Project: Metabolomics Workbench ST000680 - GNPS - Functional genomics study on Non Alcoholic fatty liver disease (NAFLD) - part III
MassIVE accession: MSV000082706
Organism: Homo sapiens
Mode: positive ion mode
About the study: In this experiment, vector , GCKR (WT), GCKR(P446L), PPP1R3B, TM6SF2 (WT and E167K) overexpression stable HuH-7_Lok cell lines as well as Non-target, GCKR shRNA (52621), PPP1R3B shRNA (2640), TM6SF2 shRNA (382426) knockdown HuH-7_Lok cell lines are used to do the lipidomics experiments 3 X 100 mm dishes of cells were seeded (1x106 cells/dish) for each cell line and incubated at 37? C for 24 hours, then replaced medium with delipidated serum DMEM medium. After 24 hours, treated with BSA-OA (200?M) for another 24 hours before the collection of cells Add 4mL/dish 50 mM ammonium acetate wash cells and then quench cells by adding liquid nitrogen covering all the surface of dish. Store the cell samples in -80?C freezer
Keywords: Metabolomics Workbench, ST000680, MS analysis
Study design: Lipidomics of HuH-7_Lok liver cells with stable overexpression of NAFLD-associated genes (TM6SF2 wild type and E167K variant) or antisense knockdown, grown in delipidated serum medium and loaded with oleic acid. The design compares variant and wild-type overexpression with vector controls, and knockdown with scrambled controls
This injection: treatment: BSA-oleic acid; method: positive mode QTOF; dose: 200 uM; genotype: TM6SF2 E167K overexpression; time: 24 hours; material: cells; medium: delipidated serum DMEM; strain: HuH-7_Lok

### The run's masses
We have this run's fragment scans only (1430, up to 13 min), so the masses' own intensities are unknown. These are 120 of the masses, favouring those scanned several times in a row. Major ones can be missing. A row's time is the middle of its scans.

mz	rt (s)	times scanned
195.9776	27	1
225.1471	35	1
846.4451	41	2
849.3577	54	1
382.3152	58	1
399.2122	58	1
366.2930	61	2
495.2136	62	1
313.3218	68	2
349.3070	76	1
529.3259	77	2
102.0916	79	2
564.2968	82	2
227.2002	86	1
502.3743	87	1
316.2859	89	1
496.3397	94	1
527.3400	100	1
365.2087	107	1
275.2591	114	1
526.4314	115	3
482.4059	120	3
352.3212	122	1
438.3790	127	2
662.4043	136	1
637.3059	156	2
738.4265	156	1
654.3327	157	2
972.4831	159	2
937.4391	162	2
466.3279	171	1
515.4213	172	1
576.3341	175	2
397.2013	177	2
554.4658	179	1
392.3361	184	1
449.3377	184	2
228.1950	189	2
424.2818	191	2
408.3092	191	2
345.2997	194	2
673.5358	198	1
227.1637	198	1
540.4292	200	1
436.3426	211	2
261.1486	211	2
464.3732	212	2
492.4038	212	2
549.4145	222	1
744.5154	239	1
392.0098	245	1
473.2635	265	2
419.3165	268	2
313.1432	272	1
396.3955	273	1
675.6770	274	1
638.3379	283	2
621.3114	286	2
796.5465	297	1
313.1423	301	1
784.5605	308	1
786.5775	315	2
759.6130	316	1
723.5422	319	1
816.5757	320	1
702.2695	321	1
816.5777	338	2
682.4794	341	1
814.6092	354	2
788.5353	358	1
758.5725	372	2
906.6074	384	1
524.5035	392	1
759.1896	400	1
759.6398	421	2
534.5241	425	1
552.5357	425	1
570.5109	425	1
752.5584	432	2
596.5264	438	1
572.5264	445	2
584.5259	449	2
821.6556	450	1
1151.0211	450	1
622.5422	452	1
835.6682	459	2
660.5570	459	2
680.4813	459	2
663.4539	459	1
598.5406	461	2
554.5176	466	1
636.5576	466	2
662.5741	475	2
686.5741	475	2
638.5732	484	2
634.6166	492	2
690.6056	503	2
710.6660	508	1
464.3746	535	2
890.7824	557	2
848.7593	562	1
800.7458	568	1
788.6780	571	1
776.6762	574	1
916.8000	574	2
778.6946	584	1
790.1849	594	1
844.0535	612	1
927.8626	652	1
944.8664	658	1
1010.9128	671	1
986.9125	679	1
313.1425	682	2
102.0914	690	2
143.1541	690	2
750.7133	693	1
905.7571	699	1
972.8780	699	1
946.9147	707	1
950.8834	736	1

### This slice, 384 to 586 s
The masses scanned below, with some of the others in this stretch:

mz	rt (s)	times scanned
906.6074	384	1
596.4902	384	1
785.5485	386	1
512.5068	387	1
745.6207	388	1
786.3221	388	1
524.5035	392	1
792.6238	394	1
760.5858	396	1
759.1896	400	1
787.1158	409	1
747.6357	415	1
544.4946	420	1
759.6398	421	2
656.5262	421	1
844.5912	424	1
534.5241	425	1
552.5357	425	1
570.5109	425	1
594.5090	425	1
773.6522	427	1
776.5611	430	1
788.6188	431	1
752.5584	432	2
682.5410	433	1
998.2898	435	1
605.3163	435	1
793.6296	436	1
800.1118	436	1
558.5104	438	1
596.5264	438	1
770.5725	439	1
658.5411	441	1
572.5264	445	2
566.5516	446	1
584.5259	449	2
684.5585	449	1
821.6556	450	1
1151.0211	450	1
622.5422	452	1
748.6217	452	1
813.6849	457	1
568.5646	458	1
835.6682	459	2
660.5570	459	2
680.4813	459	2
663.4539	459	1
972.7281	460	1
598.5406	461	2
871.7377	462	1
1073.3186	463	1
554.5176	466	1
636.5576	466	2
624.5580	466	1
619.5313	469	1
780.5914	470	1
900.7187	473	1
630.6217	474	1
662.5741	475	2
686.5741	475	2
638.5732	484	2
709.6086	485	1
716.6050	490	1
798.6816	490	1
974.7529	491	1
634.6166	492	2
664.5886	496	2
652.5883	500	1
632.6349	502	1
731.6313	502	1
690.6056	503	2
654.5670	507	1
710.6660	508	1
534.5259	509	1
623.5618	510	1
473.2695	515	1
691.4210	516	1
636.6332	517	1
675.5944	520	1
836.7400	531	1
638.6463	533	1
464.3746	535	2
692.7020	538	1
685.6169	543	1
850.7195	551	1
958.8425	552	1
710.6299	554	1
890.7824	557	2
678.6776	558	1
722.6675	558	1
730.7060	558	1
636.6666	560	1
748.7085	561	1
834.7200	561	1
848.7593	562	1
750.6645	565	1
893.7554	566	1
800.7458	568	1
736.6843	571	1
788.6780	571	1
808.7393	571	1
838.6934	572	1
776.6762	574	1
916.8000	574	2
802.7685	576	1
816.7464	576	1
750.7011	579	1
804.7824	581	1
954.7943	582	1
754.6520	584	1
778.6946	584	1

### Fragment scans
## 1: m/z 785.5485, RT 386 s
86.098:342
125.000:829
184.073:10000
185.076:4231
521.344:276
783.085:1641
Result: Tentative composition C42H78N2O9P+.
Fragment ions: 125.000 C2H6O4P+; 184.073 C5H15NO4P+

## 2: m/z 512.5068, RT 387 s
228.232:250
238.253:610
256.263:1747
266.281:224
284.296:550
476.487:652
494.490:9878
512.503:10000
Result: Cer 32:0;O2, C32H65NO3, [M+H]+ (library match). Only the total of carbons and double bonds is known. Class: ceramide.
Fragment ions: 228.232 C14H30NO+; 238.253 C16H32N+; 256.263 C16H34NO+; 284.296 C18H38NO+; 512.503 precursor

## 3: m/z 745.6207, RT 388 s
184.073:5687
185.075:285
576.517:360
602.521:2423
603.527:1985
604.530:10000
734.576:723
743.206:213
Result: Lipid: SM 37:1;O2 (C42H85N2O6P, [M+H]+). Only the total of carbons and double bonds is known.
Fragment ions: 184.073 C5H15NO4P+

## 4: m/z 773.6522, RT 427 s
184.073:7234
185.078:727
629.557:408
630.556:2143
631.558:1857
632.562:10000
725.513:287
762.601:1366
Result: Level 3: SM 39:1;O2 | C44H89N2O6P | [M+H]+. Sum composition; the individual chains are not resolved.
Fragment ions: 184.073 C5H15NO4P+; 630.556 C37H77NO4P+

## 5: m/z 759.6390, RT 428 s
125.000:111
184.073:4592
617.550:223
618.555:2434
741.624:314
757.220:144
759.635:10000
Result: sphingomyelin; SM 38:1;O2; C43H87N2O6P; [M+H]+.
Fragment ions: 184.073 C5H15NO4P+; 741.624 C43H86N2O5P+ (loss of H2O); 759.635 precursor

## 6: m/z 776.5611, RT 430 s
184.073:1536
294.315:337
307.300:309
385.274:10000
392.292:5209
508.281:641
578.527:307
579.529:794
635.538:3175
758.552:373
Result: The ion is C45H79NO7P+.
Fragment ions: 184.073 C5H15NO4P+; 385.274 C25H37O3+; 392.292 C20H43NO4P+; 508.281 C27H43NO6P+

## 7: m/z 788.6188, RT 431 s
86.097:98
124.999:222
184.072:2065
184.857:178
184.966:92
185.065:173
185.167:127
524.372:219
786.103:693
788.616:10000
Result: PC 36:1, C44H86NO8P, [M+H]+; phosphatidylcholine by its class-specific fragments. Sum composition; the individual chains are not resolved.
Fragment ions: 86.097 C5H12N+; 124.999 C2H6O4P+; 524.372 C26H55NO7P+; 788.616 precursor

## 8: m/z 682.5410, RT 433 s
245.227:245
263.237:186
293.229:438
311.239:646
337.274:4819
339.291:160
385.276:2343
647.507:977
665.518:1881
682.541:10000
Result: DG 18:2_22:6, C43H68O5, [M+NH4]+; diacylglycerol by its class-specific fragments. Chain lengths come from the fragments; sn-positions and double-bond positions are open.
Fragment ions: 245.227 C18H29+; 337.274 C21H37O3+; 385.276 C25H37O3+; 647.507 C43H67O4+ (loss of H2O + NH3); 682.541 precursor

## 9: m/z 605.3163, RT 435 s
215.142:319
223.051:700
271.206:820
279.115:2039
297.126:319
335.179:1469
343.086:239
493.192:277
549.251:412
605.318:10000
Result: Bis (2,4-di-tert-butylphenyl) pentaerythritol diphosphite, C33H50O6P2, [M+H]+, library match (level 2). SMILES CC(C)(C)c1ccc(OP2OCC3(CO2)COP(Oc2ccc(C(C)(C)C)cc2C(C)(C)C)OC3)c(C(C)(C)C)c1 Isomers are not excluded.
Fragment ions: 215.142 C15H19O+; 223.051 C11H12O3P+; 271.206 C19H27O+; 279.115 C15H20O3P+; 335.179 C19H28O3P+; 605.318 precursor

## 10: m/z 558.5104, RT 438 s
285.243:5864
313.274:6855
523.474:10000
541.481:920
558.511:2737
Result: Fragments are those of a diacylglycerol. Mass fits DG 14:0_16:0, C33H64O5, as [M+NH4]+.
Fragment ions: 285.243 C17H33O3+; 313.274 C19H37O3+; 523.474 C33H63O4+ (loss of H2O + NH3); 541.481 C33H65O5+ (loss of NH3); 558.511 precursor

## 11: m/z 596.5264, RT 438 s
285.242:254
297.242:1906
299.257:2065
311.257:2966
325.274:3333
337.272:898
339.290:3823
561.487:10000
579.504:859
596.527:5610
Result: Fragments are those of a diacylglycerol. Mass fits DG 33:2, C36H66O5, as [M+NH4]+. Only the total of carbons and double bonds is known.
Fragment ions: 297.242 C18H33O3+; 299.257 C18H35O3+; 311.257 C19H35O3+; 325.274 C20H37O3+; 337.272 C21H37O3+; 339.290 C21H39O3+; 561.487 C36H65O4+ (loss of H2O + NH3); 596.527 precursor

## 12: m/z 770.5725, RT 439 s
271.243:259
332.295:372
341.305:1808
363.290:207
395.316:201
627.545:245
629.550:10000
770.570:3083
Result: PE 38:3, C43H80NO8P, [M+H]+; phosphatidylethanolamine by its class-specific fragments. Sum composition; the individual chains are not resolved.
Fragment ions: 341.305 C21H41O3+; 629.550 C41H73O4+; 770.570 precursor

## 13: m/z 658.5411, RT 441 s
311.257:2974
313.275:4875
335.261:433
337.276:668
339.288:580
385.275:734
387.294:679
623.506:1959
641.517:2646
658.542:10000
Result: Level 3: DG 38:6 | C41H68O5 | [M+NH4]+.
Fragment ions: 311.257 C19H35O3+; 313.275 C19H37O3+; 337.276 C24H35N+•; 339.288 C21H39O3+; 385.275 C25H37O3+; 623.506 C41H67O4+ (loss of H2O + NH3); 641.517 C41H69O5+ (loss of NH3); 658.542 precursor

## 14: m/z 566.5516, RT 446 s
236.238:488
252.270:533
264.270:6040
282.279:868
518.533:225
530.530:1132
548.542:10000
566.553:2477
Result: The fragments point to ceramide: Cer 18:1;O2/18:0, C36H71NO3, [M+H]+.
Fragment ions: 236.238 C16H30N+; 252.270 C17H34N+; 264.270 C18H34N+; 282.279 C18H36NO+; 530.530 C36H68NO+ (loss of 2 H2O); 548.542 C36H70NO2+ (loss of H2O); 566.553 precursor

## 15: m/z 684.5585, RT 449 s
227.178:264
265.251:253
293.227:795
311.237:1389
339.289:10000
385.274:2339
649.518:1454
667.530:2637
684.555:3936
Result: DG 18:1_22:6, C43H70O5, [M+NH4]+; diacylglycerol by its class-specific fragments.
Fragment ions: 293.227 C22H29+; 311.237 C22H31O+; 339.289 C21H39O3+; 385.274 C25H37O3+; 649.518 C43H69O4+ (loss of H2O + NH3); 667.530 C43H71O5+ (loss of NH3); 684.555 precursor

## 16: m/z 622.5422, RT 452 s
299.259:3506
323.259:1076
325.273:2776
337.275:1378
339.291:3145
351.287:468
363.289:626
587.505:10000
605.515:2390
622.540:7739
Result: DG 35:3, C38H68O5, [M+NH4]+; diacylglycerol by its class-specific fragments.
Fragment ions: 299.259 C18H35O3+; 323.259 C20H35O3+; 325.273 C20H37O3+; 337.275 C21H37O3+; 339.291 C21H39O3+; 363.289 C23H39O3+; 587.505 C38H67O4+ (loss of H2O + NH3); 605.515 C38H69O5+ (loss of NH3); 622.540 precursor

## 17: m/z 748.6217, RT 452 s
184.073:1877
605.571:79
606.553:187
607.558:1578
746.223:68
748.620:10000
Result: Lipid: PC O-34:0 (C42H86NO7P, [M+H]+).
Fragment ions: 184.073 C5H15NO4P+; 748.620 precursor

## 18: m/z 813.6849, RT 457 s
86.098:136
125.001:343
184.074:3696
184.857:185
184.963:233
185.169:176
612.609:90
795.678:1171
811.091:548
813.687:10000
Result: sphingomyelin; SM 42:2;O2; C47H93N2O6P; [M+H]+.
Fragment ions: 125.001 C2H6O4P+; 184.074 C5H15NO4P+; 795.678 C47H92N2O5P+ (loss of H2O); 813.687 precursor

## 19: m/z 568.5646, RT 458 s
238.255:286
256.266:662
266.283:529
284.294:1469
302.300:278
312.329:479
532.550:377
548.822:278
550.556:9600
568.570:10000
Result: [M+H]+ of Cer 36:0;O2, C36H73NO3; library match, given at the level the spectrum supports. Only the total of carbons and double bonds is known.
Fragment ions: 284.294 C18H38NO+; 550.556 C36H72NO2+ (loss of H2O); 568.570 precursor

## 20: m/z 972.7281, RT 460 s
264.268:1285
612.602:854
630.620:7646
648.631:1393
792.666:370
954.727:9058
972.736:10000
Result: A weak lead: Hex2Cer 42:2;O2, C54H101NO13, [M+H]+.
Fragment ions: 264.268 C18H34N+; 630.620 C42H80NO2+; 648.631 C42H82NO3+; 954.727 C54H100NO12+ (loss of H2O); 972.736 precursor

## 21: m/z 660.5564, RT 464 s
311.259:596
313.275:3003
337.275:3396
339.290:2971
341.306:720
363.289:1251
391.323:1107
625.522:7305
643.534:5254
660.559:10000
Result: Fragments are those of a diacylglycerol. Mass fits DG 38:5, C41H70O5, as [M+NH4]+. Sum composition; the individual chains are not resolved.
Fragment ions: 311.259 C19H35O3+; 313.275 C19H37O3+; 337.275 C21H37O3+; 339.290 C21H39O3+; 341.306 C21H41O3+; 363.289 C23H39O3+; 625.522 C41H69O4+ (loss of H2O + NH3); 660.559 precursor

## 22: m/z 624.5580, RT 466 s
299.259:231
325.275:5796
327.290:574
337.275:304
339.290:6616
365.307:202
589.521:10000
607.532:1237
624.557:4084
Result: diacylglycerol; DG 17:1_18:1; C38H70O5; [M+NH4]+. Double-bond positions are not determined.
Fragment ions: 325.275 C20H37O3+; 327.290 C20H39O3+; 339.290 C21H39O3+; 589.521 C38H69O4+ (loss of H2O + NH3); 607.532 C38H71O5+ (loss of NH3); 624.557 precursor

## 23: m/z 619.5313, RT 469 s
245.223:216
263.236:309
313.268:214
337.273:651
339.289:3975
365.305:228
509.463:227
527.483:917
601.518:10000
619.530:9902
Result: C39H71O5+; most likely C39H70O5 as [M+H]+. No structure assigned. Likely class: Glycerolipids.
Fragment ions: 337.273 C21H37O3+; 339.289 C21H39O3+; 527.483 C36H63O2+ (loss of C3H8O3); 601.518 C39H69O4+ (loss of H2O); 619.530 precursor

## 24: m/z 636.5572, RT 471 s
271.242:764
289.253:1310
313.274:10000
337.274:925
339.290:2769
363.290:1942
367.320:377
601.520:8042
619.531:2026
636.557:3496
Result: Elutes with scan 23, and the two masses fit one molecule, C39H70O5, as [M+H]+ there and [M+NH4]+ here. Level 3: DG 36:3 | C39H70O5 | [M+NH4]+.
Fragment ions: 271.242 C20H31+; 289.253 C20H33O+; 313.274 C19H37O3+; 337.274 C21H37O3+; 339.290 C21H39O3+; 363.290 C23H39O3+; 601.520 C39H69O4+ (loss of H2O + NH3); 619.531 C39H71O5+ (loss of NH3); 636.557 precursor

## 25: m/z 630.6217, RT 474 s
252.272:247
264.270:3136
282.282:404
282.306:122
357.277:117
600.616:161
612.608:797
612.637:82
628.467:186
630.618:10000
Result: Tentative composition C42H80NO2+. This scan alone may not settle the call.
Fragment ions: 264.270 C18H34N+; 612.608 C42H78NO+ (loss of H2O); 630.618 precursor

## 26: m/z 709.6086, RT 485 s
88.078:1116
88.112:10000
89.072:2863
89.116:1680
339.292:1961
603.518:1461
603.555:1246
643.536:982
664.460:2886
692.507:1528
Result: By mass alone: 89.072 C3H9N2O+, 88.112 C5H14N+. Formula: undetermined. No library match.

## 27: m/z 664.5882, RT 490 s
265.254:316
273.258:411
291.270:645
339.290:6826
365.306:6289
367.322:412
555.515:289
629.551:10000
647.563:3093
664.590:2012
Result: Lipid: DG 18:1_20:2 (C41H74O5, [M+NH4]+). Chain lengths come from the fragments; sn-positions and double-bond positions are open.
Fragment ions: 273.258 C20H33+; 291.270 C20H35O+; 339.290 C21H39O3+; 365.306 C23H41O3+; 367.322 C23H43O3+; 629.551 C41H73O4+ (loss of H2O + NH3); 647.563 C41H75O5+ (loss of NH3); 664.590 precursor

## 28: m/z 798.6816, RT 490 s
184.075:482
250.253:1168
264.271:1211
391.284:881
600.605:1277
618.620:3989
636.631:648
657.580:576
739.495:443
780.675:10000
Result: C47H92NO8+; most likely C47H91NO8 as [M+H]+. No structure assigned.
Fragment ions: 184.075 C12H10NO+; 250.253 C17H32N+; 391.284 C24H39O4+; 600.605 C41H78NO+; 618.620 C41H80NO2+; 636.631 C41H82NO3+; 780.675 C47H90NO7+ (loss of H2O)

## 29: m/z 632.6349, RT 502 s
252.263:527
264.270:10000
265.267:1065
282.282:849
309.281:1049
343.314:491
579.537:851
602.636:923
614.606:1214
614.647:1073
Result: The ion is C42H82NO2+. Likely class: Sphingolipids. This scan alone may not settle the call.
Fragment ions: 264.270 C18H34N+

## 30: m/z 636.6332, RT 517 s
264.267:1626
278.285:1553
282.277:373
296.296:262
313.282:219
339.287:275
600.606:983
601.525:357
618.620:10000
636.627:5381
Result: A weak lead: Cer 41:1;O2, C41H81NO3, [M+H]+.
Fragment ions: 278.285 C19H36N+; 600.606 C41H78NO+ (loss of 2 H2O); 618.620 C41H80NO2+ (loss of H2O); 636.627 precursor

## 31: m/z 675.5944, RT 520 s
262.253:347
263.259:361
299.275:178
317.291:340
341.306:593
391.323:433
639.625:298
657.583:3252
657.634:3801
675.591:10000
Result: The ion is C43H79O5+. Likely class: Glycerolipids.
Fragment ions: 341.306 C21H41O3+; 391.323 C25H43O3+; 657.583 C43H77O4+ (loss of H2O); 675.591 precursor

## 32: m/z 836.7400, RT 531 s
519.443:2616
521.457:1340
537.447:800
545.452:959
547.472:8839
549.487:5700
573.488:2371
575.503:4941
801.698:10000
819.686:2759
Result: Tentative composition C51H98NO7+.
Fragment ions: 519.443 C33H59O4+; 521.457 C33H61O4+; 547.472 C35H63O4+; 549.487 C35H65O4+; 575.503 C37H67O4+; 801.698 C51H93O6+ (loss of H2O + NH3)

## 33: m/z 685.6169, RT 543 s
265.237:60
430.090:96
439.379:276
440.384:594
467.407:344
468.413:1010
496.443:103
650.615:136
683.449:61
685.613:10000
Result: Tentative composition C41H82NO6+. What was isolated is the M+1 isotope of that ion.

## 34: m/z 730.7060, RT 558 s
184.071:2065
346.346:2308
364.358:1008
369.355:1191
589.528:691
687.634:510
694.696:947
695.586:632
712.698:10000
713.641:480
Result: Formula candidates: C48H92NO3+ 0.86. If right, neutral C48H91NO3, [M+H]+. Under C48H92NO3+: fragment formulas: 712.698 C48H90NO2+, 364.358 C24H46NO+, 346.346 C24H44N+. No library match.

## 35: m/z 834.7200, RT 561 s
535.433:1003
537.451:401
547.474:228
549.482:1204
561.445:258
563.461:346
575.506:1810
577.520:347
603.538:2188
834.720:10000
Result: Tentative composition C51H96NO7+. Another ion of the same compound would help confirm this.
Fragment ions: 537.451 C33H61O5+; 547.474 C35H63O4+; 575.506 C37H67O4+; 577.520 C37H69O4+; 603.538 C39H71O4+; 834.720 precursor

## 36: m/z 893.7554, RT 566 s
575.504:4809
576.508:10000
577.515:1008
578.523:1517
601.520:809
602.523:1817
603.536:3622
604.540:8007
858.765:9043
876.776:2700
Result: Tentative composition C56H102NaO6+.
Fragment ions: 577.515 C35H70NaO4+; 603.536 C39H71O4+

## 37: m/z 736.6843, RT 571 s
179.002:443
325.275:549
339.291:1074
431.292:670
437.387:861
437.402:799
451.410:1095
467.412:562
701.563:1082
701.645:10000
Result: Neutral losses: H2O + NH3 to 701.645. Formula candidates: C46H90NO5+ 0.57. If right, neutral C46H86O5, [M+NH4]+. Under C46H90NO5+: assigned ions: 701.645 C46H85O4+, 467.412 C29H55O4+, 325.275 C20H37O3+. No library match.

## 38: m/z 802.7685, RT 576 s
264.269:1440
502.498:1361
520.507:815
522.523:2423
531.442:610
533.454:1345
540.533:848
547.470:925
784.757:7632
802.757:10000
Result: C52H100NO4+; most likely C52H99NO4 as [M+H]+. No structure assigned.
Ranked candidates for C52H99NO4 [M+H]+: CCCCCCCCC=CCCCCCCCC(=O)OCC(NC(=O)CCCCCCCCCCCCCCC)C(O)C=CCCCCCCCCCCCCC (0.37); CCCCCCCCC=CCCCCCCCC(=O)NC(COC(=O)CCCCCCCCCCCCCCC)C(O)C=CCCCCCCCCCCCCC (0.06); none of these (0.57)
Fragment ions: 264.269 C18H34N+; 502.498 C34H64NO+; 520.507 C34H66NO2+; 522.523 C34H68NO2+; 533.454 C34H61O4+; 540.533 C34H70NO3+; 547.470 C35H63O4+; 784.757 C52H98NO3+ (loss of H2O); 802.757 precursor

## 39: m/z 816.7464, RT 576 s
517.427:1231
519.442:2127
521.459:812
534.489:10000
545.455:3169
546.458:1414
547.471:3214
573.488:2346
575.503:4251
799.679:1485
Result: Tentative composition C52H98NO5+.
Fragment ions: 517.427 C33H57O4+; 519.442 C33H59O4+; 521.459 C33H61O4+; 534.489 C34H64NO3+; 545.455 C35H61O4+; 547.471 C35H63O4+; 573.488 C37H65O4+; 575.503 C37H67O4+

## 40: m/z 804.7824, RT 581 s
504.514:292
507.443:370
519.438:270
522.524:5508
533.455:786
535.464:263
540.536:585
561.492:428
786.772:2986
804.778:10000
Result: Tentative composition C52H102NO4+.
Ranked candidates for C52H101NO4 [M+H]+: CCCCCCCCC=CCCCCCCCC(=O)OCC(NC(=O)CCCCCCCCCCCCCCC)C(O)CCCCCCCCCCCCCCC (in silico) (0.14); none of these (0.86)
Fragment ions: 504.514 C34H66NO+; 507.443 C32H59O4+; 522.524 C34H68NO2+; 540.536 C34H70NO3+; 786.772 C52H100NO3+ (loss of H2O); 804.778 precursor

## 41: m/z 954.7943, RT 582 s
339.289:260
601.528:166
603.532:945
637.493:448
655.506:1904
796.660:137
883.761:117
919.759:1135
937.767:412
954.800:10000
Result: Neutral losses: NH3 to 937.767, H2O + NH3 to 919.759. Formula: undetermined. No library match.

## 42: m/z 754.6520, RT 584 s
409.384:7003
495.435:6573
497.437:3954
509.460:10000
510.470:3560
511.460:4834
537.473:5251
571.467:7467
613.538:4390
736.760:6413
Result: Formula: undetermined. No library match.

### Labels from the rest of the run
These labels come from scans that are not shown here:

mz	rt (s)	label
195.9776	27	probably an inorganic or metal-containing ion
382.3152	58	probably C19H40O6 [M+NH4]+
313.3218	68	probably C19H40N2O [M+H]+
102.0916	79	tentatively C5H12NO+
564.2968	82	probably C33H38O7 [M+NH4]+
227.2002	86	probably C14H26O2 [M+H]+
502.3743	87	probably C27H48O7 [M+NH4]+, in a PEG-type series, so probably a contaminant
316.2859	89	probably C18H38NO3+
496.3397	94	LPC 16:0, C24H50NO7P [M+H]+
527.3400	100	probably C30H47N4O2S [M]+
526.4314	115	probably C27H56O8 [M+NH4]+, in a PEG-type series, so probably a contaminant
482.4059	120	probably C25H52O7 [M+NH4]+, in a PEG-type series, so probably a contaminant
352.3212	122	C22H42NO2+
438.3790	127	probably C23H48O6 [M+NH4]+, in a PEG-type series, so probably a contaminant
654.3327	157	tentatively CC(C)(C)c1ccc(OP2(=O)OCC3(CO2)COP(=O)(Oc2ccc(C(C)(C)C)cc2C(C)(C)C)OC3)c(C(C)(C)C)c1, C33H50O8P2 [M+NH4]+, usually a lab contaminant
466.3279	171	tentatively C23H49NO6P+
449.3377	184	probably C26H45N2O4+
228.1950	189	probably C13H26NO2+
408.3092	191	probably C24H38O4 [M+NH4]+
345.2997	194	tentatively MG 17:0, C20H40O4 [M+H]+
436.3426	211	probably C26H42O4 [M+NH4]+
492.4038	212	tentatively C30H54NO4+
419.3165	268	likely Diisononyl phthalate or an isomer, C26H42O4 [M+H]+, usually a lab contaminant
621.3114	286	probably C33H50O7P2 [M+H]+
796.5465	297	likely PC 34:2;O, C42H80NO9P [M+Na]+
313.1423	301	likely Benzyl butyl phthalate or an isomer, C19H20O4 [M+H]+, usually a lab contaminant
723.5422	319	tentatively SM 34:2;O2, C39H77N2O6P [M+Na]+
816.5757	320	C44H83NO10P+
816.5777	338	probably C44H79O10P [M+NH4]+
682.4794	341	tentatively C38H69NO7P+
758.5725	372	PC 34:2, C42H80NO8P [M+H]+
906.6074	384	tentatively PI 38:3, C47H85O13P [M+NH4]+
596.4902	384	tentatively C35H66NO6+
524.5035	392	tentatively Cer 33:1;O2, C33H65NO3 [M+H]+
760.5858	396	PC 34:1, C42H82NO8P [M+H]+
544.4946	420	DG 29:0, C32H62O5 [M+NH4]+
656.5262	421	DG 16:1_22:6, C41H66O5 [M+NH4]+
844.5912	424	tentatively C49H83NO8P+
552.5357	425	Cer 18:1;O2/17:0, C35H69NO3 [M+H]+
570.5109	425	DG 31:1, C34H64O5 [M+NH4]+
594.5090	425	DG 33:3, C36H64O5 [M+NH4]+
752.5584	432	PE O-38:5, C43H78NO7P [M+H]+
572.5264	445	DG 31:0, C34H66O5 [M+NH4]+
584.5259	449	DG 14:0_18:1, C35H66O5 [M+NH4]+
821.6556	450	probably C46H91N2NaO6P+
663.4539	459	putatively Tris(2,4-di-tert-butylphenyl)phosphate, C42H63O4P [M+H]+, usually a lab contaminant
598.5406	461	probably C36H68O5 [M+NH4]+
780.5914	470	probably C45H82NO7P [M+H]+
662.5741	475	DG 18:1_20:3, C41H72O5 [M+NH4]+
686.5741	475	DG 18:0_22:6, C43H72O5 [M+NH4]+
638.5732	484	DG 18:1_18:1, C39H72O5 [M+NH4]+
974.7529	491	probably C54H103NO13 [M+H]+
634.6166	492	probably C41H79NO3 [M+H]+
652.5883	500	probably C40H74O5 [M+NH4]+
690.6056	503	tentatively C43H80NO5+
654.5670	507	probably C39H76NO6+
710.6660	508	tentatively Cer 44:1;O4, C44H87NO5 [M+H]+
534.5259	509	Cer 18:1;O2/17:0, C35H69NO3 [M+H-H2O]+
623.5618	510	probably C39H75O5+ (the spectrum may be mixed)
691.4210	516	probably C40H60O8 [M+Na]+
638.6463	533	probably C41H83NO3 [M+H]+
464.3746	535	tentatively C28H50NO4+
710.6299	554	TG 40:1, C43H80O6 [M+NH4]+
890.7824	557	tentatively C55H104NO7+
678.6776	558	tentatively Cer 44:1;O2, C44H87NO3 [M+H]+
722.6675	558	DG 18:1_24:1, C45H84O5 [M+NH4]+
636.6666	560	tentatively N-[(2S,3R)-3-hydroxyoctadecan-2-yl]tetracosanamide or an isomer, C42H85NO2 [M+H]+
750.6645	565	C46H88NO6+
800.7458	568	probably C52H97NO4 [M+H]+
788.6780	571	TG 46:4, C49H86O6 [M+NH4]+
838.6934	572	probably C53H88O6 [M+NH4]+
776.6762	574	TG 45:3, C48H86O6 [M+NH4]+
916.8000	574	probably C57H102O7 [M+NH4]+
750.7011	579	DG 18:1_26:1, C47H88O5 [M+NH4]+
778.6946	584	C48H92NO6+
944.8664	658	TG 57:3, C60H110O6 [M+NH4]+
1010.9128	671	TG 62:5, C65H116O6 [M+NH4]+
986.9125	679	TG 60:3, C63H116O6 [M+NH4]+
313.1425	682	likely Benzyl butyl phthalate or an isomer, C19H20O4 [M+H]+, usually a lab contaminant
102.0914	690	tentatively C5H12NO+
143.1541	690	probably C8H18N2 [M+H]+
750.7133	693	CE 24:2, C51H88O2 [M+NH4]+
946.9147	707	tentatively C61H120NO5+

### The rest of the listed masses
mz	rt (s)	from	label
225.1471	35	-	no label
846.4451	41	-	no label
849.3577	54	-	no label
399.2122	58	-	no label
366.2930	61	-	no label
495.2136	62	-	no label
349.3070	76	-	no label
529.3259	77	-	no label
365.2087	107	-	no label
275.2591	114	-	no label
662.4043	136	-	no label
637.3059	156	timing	probably [M+H]+ of the molecule that gives 654.3327 (C33H50O8P2), usually a lab contaminant
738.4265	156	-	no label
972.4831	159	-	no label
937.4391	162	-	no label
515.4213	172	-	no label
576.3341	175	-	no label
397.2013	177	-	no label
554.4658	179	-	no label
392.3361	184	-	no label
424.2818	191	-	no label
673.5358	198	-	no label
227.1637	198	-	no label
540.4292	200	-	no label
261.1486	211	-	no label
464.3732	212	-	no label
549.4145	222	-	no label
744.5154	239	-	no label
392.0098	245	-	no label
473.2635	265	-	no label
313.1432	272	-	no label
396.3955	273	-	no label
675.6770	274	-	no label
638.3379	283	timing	probably [M+NH4]+ of the molecule that gives 621.3114 (C33H50O7P2)
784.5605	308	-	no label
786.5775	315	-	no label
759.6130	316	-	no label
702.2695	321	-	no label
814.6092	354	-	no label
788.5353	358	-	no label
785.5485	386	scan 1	tentatively C42H78N2O9P+
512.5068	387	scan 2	putatively Cer 32:0;O2, C32H65NO3 [M+H]+
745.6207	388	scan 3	SM 37:1;O2, C42H85N2O6P [M+H]+
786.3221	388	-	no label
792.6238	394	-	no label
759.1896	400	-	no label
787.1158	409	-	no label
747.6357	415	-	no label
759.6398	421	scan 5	SM 38:1;O2, C43H87N2O6P [M+H]+
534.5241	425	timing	probably [M+H-H2O]+ of the molecule that gives 552.5357 (Cer 18:1;O2/17:0)
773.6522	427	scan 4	SM 39:1;O2, C44H89N2O6P [M+H]+
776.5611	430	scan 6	C45H79NO7P+
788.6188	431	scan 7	PC 36:1, C44H86NO8P [M+H]+
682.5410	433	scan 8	DG 18:2_22:6, C43H68O5 [M+NH4]+
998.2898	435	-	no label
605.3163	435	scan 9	putatively Bis (2,4-di-tert-butylphenyl) pentaerythritol diphosphite, C33H50O6P2 [M+H]+, usually a lab contaminant
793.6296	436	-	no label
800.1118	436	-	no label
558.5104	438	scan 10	DG 14:0_16:0, C33H64O5 [M+NH4]+
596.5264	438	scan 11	DG 33:2, C36H66O5 [M+NH4]+
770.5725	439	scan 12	PE 38:3, C43H80NO8P [M+H]+
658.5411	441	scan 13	DG 38:6, C41H68O5 [M+NH4]+
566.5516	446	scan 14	Cer 18:1;O2/18:0, C36H71NO3 [M+H]+
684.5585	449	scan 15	DG 18:1_22:6, C43H70O5 [M+NH4]+
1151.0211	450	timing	probably [2M+NH4]+ of the molecule that gives 584.5259 (DG 14:0_18:1)
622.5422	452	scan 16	DG 35:3, C38H68O5 [M+NH4]+
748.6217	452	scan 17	PC O-34:0, C42H86NO7P [M+H]+
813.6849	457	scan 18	SM 42:2;O2, C47H93N2O6P [M+H]+
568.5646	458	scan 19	putatively Cer 36:0;O2, C36H73NO3 [M+H]+
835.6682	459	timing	probably [M+Na]+ of the molecule that gives 813.6849 (SM 42:2;O2)
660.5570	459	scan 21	DG 38:5, C41H70O5 [M+NH4]+
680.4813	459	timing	probably [M+NH4]+ of the molecule that gives 663.4539 (putatively Tris(2,4-di-tert-butylphenyl)phosphate), usually a lab contaminant
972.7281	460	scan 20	tentatively Hex2Cer 42:2;O2, C54H101NO13 [M+H]+
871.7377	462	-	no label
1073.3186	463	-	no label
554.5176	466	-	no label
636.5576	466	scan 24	DG 36:3, C39H70O5 [M+NH4]+
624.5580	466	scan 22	DG 17:1_18:1, C38H70O5 [M+NH4]+
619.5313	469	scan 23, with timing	probably [M+H]+ of the molecule that gives 636.5576 (DG 36:3)
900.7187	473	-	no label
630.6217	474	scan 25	tentatively C42H80NO2+
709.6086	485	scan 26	no label
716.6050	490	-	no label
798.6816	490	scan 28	probably C47H91NO8 [M+H]+
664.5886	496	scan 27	DG 18:1_20:2, C41H74O5 [M+NH4]+
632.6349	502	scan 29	probably C42H82NO2+
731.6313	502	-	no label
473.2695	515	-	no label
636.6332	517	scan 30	tentatively Cer 41:1;O2, C41H81NO3 [M+H]+
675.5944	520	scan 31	C43H79O5+
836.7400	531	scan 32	tentatively C51H98NO7+
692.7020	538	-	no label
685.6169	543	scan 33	perhaps an isotope peak of C41H82NO6+
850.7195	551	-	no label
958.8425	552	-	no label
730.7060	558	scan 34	no label
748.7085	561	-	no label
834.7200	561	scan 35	tentatively C51H96NO7+
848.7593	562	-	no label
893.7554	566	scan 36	tentatively C56H102NaO6+
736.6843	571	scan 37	no label
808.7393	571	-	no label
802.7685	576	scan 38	probably C52H99NO4 [M+H]+
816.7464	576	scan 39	tentatively C52H98NO5+
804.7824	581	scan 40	tentatively C52H102NO4+
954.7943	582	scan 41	no label
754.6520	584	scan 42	no label
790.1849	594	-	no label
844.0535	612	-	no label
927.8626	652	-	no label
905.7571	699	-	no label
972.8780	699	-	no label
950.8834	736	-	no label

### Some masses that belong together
- At 157 s, 2 masses probably come from one molecule, tentatively CC(C)(C)c1ccc(OP2(=O)OCC3(CO2)COP(=O)(Oc2ccc(C(C)(C)C)cc2C(C)(C)C)OC3)c(C(C)(C)C)c1 (C33H50O8P2), usually a lab contaminant: 654.3327 [M+NH4]+ and 637.3059 [M+H]+.
- At 286 s, 2 masses probably come from one molecule, C33H50O7P2: 621.3114 [M+H]+ and 638.3379 [M+NH4]+.
- At 425 s, 2 masses probably come from one molecule, Cer 18:1;O2/17:0 (C35H69NO3): 552.5357 [M+H]+ and 534.5241 [M+H-H2O]+.
- At 449 s, 2 masses probably come from one molecule, DG 14:0_18:1 (C35H66O5): 584.5259 [M+NH4]+ and 1151.0211 [2M+NH4]+.
- At 457 s, 2 masses probably come from one molecule, SM 42:2;O2 (C47H93N2O6P): 813.6849 [M+H]+ and 835.6682 [M+Na]+.
- At 459 s, 2 masses probably come from one molecule, putatively Tris(2,4-di-tert-butylphenyl)phosphate (C42H63O4P), usually a lab contaminant: 663.4539 [M+H]+ and 680.4813 [M+NH4]+.
- At 466 s, 2 masses probably come from one molecule, DG 36:3 (C39H70O5): 636.5576 [M+NH4]+ and 619.5313 [M+H]+.